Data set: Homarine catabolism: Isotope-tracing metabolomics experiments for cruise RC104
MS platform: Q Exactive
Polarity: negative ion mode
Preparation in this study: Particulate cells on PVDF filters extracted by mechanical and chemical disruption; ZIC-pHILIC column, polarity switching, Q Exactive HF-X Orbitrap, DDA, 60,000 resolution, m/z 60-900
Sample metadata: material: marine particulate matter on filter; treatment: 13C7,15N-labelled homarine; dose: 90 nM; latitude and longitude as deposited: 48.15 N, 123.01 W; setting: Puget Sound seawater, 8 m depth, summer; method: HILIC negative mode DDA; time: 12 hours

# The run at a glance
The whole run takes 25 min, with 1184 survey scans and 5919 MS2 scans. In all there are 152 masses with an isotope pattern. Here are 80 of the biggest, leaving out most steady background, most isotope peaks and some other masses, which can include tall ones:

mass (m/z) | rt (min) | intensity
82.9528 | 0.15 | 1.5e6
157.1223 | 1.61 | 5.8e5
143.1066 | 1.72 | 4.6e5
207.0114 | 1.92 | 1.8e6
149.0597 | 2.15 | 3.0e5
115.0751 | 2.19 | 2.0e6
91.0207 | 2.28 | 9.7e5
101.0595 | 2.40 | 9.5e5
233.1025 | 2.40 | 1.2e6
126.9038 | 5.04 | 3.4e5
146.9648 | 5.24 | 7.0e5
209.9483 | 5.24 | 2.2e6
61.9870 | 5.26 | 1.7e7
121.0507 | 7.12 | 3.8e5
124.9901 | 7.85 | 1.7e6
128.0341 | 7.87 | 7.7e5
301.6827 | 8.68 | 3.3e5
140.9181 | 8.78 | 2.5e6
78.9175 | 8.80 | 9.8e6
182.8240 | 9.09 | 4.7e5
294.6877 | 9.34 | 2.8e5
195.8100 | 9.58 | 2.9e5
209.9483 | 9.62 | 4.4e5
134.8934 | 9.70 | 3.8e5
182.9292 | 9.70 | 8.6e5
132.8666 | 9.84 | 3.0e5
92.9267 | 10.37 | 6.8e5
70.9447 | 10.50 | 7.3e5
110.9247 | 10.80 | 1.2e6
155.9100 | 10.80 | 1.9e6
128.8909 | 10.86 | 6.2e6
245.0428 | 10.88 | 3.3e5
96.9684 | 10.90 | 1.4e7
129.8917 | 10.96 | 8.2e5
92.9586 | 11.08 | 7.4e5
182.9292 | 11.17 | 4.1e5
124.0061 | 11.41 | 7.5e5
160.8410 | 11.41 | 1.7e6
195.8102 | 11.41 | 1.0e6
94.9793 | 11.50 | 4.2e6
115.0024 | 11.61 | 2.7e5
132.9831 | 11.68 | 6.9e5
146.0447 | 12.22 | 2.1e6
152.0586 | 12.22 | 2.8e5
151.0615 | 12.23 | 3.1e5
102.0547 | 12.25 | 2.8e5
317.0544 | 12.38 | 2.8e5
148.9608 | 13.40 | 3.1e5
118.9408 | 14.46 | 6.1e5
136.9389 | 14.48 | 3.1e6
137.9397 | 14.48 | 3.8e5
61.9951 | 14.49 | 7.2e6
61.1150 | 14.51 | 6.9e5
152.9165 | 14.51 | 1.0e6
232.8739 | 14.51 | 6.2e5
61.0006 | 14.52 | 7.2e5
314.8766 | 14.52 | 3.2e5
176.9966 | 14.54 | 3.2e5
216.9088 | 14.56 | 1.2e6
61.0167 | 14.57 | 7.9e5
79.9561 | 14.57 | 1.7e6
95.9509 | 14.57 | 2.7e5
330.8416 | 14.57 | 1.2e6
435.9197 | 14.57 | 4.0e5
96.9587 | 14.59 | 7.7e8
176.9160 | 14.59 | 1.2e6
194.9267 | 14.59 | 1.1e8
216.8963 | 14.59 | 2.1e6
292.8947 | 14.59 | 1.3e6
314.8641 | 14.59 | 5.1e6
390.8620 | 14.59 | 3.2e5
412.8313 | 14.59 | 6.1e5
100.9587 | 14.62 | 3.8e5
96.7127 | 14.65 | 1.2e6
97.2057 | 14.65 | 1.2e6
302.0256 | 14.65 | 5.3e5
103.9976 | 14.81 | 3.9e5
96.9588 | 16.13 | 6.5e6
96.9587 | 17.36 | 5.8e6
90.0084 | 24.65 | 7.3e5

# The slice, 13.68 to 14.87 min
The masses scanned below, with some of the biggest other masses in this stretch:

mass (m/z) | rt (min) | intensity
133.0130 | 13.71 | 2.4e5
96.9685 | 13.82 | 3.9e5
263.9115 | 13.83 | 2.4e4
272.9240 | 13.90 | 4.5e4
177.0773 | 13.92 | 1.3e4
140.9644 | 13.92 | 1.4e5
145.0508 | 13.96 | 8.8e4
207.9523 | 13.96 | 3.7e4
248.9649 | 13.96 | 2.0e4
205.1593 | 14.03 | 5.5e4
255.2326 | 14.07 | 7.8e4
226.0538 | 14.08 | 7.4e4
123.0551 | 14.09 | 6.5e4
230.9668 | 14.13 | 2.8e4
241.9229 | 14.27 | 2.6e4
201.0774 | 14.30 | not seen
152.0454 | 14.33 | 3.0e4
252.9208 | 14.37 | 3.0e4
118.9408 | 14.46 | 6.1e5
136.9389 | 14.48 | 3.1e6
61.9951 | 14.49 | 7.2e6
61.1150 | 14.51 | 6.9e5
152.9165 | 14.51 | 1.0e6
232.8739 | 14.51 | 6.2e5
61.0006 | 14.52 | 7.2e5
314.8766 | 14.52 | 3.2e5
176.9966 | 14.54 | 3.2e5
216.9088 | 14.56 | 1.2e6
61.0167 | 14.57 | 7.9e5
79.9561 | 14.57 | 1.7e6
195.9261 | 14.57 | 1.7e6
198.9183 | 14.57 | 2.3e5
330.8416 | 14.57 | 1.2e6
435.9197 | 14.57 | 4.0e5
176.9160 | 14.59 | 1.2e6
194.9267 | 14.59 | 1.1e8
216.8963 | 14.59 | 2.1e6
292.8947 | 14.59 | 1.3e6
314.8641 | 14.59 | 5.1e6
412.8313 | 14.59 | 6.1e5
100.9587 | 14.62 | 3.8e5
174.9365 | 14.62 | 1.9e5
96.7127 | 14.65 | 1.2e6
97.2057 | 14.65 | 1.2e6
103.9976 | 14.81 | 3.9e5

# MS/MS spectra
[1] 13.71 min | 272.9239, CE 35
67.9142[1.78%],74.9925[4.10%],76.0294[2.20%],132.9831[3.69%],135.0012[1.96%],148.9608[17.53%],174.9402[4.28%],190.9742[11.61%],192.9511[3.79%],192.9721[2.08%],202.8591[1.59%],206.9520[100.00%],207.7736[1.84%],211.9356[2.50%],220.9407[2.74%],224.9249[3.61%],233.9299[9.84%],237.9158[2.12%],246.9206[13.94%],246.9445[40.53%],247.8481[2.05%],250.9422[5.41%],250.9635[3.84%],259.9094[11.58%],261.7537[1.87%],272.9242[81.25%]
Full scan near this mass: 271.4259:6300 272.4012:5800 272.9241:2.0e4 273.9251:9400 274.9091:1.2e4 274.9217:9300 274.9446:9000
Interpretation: Reads as inorganic or metal-containing ion. Confidence 0.80.

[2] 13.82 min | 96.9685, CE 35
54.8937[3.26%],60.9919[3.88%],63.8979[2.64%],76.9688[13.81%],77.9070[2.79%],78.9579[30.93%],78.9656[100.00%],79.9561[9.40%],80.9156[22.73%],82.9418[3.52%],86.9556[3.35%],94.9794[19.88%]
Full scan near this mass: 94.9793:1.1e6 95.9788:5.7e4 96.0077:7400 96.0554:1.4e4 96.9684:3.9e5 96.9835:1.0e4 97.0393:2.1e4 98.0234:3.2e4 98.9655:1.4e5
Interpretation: Reads as inorganic or metal-containing ion. Confidence 0.80.

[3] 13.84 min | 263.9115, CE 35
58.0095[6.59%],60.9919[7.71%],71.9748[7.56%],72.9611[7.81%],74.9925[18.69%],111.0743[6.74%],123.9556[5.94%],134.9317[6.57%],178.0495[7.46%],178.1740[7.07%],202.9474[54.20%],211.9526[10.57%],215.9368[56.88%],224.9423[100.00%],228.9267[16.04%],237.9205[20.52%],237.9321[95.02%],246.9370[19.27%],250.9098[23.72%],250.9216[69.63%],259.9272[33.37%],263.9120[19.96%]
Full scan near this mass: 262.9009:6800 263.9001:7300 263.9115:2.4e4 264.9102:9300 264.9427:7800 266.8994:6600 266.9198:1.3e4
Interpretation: Reads as inorganic or metal-containing ion. Confidence 0.80.

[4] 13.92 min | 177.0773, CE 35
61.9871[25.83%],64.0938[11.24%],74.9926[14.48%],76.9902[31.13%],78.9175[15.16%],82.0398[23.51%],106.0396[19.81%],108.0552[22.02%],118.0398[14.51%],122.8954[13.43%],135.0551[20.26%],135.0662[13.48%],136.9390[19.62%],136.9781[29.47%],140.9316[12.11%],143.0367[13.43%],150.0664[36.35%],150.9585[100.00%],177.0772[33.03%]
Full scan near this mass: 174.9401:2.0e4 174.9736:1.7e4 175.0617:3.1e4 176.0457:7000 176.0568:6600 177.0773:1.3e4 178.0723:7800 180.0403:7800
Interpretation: Losses from the precursor: HCN to 150.0664, C2H2O to 135.0662.

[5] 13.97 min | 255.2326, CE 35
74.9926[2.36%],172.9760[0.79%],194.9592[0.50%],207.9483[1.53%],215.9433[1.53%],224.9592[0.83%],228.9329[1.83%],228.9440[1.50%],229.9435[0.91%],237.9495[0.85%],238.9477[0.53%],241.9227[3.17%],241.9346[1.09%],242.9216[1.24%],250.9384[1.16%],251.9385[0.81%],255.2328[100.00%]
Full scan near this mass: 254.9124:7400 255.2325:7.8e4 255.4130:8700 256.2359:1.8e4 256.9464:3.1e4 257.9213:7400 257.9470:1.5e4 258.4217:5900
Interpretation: Composition C16H31O2-; not identified further.

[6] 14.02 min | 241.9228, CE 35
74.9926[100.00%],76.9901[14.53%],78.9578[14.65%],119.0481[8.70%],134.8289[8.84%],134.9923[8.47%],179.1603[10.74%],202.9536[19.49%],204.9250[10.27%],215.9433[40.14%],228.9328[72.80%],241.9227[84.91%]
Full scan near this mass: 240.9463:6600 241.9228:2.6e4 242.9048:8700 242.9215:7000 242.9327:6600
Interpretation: Reads as inorganic or metal-containing ion. Confidence 0.80.

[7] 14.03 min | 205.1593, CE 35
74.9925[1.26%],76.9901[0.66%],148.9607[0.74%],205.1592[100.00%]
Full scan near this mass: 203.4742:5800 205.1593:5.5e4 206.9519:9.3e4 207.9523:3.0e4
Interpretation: Ion formula probably C14H21O-.

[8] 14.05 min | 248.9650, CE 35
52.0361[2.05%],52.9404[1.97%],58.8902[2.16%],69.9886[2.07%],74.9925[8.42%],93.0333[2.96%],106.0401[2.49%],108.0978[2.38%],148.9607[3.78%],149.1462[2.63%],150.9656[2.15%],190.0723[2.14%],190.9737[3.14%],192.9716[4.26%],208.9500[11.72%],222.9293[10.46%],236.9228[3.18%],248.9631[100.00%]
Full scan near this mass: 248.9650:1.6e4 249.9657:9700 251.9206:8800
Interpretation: Reads as inorganic or metal-containing ion. A better scan would help confirm this. Confidence 0.78.

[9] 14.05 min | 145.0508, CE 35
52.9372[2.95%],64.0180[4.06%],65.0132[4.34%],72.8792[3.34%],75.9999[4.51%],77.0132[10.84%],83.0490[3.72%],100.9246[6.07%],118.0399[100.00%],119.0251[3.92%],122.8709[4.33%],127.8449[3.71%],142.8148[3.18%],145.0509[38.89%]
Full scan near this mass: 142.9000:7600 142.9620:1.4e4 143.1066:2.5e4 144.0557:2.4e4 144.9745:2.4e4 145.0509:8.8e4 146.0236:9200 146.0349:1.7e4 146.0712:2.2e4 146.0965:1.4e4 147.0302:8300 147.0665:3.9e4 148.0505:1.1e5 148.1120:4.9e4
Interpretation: Ion formula probably C6H9O4-. A better scan would help confirm this. Some main peaks are unassigned, so the spectrum may be mixed.

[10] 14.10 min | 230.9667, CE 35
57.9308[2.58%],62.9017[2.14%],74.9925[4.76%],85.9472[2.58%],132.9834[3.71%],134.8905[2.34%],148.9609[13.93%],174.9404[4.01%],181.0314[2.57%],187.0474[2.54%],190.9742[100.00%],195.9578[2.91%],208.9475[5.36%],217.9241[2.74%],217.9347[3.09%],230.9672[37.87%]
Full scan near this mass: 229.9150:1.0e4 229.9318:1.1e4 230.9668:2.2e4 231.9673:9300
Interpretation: Reads as inorganic or metal-containing ion. Confidence 0.80.

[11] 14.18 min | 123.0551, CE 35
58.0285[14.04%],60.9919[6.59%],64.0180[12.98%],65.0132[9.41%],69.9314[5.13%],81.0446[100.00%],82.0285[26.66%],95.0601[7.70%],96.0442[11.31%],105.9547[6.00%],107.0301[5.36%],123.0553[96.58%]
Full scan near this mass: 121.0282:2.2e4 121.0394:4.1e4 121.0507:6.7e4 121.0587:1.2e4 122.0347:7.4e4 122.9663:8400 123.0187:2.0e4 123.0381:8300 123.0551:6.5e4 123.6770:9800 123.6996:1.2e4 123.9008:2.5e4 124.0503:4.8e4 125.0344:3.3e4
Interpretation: Losses from the precursor: HCN to 96.0442, C2H2O to 81.0446.

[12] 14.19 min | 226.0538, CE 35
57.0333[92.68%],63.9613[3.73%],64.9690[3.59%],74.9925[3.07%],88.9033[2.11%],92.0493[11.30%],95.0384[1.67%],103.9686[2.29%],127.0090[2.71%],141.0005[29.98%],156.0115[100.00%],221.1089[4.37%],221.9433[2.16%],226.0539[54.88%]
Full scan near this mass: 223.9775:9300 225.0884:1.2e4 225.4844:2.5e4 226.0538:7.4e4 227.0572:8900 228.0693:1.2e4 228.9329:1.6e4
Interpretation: Ion formula probably C10H12NO3S-. This spectrum alone may not be enough to confirm it.

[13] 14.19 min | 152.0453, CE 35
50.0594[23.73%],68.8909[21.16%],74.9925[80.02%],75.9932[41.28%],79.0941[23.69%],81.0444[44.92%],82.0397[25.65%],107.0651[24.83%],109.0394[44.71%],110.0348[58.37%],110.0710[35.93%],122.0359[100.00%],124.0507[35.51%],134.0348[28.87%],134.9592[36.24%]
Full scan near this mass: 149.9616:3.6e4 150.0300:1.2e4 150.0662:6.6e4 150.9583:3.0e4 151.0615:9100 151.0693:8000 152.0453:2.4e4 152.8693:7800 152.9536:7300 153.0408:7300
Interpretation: Losses from the precursor: CO to 124.0507, CH2O to 122.0359, C2H2O to 110.0348, HNCO to 109.0394. Fragments with one fitting formula: 122.0359 C5H4N3O-.

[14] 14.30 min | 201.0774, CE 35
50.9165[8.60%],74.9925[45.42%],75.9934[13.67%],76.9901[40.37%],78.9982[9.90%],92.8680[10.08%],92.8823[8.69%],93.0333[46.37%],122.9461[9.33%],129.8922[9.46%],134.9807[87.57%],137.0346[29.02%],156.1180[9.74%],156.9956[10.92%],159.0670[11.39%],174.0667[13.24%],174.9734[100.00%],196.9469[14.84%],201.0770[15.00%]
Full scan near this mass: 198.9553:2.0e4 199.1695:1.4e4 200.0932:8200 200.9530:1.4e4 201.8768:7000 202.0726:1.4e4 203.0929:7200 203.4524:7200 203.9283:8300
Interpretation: Losses from the precursor: HCN to 174.0667, C2H2O to 159.0670. Fragments with one fitting formula: 159.0670 C7H11O4-.

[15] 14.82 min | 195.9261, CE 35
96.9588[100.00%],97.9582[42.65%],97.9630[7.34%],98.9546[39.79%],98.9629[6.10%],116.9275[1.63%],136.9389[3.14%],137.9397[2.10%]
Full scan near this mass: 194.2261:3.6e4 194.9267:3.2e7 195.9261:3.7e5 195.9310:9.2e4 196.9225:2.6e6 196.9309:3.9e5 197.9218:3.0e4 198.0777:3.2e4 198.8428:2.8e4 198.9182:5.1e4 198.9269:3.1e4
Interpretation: Reads as inorganic or metal-containing ion. Confidence 0.80.

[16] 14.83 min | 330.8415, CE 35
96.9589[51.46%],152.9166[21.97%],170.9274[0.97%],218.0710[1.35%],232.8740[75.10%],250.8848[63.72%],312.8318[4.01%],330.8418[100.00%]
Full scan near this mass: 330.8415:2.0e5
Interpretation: Reads as inorganic or metal-containing ion. Confidence 0.80.

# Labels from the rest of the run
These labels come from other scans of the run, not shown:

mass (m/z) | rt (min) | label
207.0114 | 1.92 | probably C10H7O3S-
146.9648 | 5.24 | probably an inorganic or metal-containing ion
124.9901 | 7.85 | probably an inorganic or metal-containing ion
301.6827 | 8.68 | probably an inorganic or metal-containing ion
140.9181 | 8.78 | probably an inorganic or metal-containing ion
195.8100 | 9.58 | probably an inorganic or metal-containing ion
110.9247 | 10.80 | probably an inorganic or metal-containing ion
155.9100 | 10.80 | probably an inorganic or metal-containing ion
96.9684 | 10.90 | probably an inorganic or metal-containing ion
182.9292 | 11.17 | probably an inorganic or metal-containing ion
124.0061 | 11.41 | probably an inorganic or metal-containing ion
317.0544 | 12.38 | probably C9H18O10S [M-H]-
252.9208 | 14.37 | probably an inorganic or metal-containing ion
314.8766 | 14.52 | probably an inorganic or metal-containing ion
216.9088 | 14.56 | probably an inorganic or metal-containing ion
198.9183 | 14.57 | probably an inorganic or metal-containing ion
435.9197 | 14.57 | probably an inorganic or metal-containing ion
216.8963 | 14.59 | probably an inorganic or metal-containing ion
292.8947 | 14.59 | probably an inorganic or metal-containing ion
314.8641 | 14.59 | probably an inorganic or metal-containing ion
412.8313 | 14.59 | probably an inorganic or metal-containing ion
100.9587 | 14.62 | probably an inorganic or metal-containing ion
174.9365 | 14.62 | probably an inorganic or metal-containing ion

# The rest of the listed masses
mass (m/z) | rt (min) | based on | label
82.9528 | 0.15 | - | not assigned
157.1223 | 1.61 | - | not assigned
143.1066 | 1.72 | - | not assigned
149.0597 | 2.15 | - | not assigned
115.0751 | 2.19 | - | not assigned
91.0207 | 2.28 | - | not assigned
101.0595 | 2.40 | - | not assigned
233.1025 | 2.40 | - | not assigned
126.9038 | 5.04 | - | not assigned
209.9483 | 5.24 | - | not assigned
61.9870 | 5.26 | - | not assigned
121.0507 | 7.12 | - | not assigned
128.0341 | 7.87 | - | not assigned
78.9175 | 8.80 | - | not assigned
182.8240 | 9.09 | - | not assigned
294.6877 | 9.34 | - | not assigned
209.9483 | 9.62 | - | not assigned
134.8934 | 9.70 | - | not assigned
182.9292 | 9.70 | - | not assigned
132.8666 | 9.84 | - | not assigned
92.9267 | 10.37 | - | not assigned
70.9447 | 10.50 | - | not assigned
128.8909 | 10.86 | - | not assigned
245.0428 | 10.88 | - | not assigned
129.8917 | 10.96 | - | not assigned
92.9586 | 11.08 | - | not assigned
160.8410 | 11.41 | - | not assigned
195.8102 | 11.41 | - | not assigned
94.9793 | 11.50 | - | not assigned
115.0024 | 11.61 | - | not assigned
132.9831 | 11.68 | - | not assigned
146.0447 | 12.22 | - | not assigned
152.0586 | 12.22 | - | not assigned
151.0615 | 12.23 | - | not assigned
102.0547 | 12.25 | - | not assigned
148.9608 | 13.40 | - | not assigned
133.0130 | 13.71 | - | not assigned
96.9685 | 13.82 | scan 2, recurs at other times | probably an inorganic or metal-containing ion (perhaps background, or a peak's tail)
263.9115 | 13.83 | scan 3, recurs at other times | probably an inorganic or metal-containing ion (perhaps background, or a peak's tail)
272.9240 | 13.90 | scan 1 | probably an inorganic or metal-containing ion
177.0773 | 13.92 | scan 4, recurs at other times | not assigned (perhaps background, or a peak's tail)
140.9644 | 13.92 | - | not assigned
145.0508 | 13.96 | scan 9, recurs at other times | tentatively C6H9O4- (the spectrum may be mixed) (perhaps background, or a peak's tail)
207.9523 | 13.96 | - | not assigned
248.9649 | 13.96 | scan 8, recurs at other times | probably an inorganic or metal-containing ion (perhaps background, or a peak's tail)
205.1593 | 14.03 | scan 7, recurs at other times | tentatively C14H21O- (perhaps background, or a peak's tail)
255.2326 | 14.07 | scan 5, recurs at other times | probably C16H31O2- (perhaps background, or a peak's tail)
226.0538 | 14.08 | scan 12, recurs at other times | tentatively C10H12NO3S- (perhaps background, or a peak's tail)
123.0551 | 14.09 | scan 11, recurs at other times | not assigned (perhaps background, or a peak's tail)
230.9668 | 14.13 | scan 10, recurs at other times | probably an inorganic or metal-containing ion (perhaps background, or a peak's tail)
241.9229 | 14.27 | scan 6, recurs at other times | probably an inorganic or metal-containing ion (perhaps background, or a peak's tail)
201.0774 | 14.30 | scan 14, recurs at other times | not assigned (perhaps background, or a peak's tail)
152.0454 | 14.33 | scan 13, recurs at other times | not assigned (perhaps background, or a peak's tail)
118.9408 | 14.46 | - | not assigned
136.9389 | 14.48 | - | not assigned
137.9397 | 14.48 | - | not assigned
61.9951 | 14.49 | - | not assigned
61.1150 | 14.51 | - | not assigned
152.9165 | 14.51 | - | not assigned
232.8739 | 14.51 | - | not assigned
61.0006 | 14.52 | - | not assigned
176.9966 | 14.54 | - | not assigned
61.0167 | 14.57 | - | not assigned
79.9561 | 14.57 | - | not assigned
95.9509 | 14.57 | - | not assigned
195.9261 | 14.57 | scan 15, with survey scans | probably an isotope peak of 194.9267
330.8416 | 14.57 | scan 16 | probably an inorganic or metal-containing ion
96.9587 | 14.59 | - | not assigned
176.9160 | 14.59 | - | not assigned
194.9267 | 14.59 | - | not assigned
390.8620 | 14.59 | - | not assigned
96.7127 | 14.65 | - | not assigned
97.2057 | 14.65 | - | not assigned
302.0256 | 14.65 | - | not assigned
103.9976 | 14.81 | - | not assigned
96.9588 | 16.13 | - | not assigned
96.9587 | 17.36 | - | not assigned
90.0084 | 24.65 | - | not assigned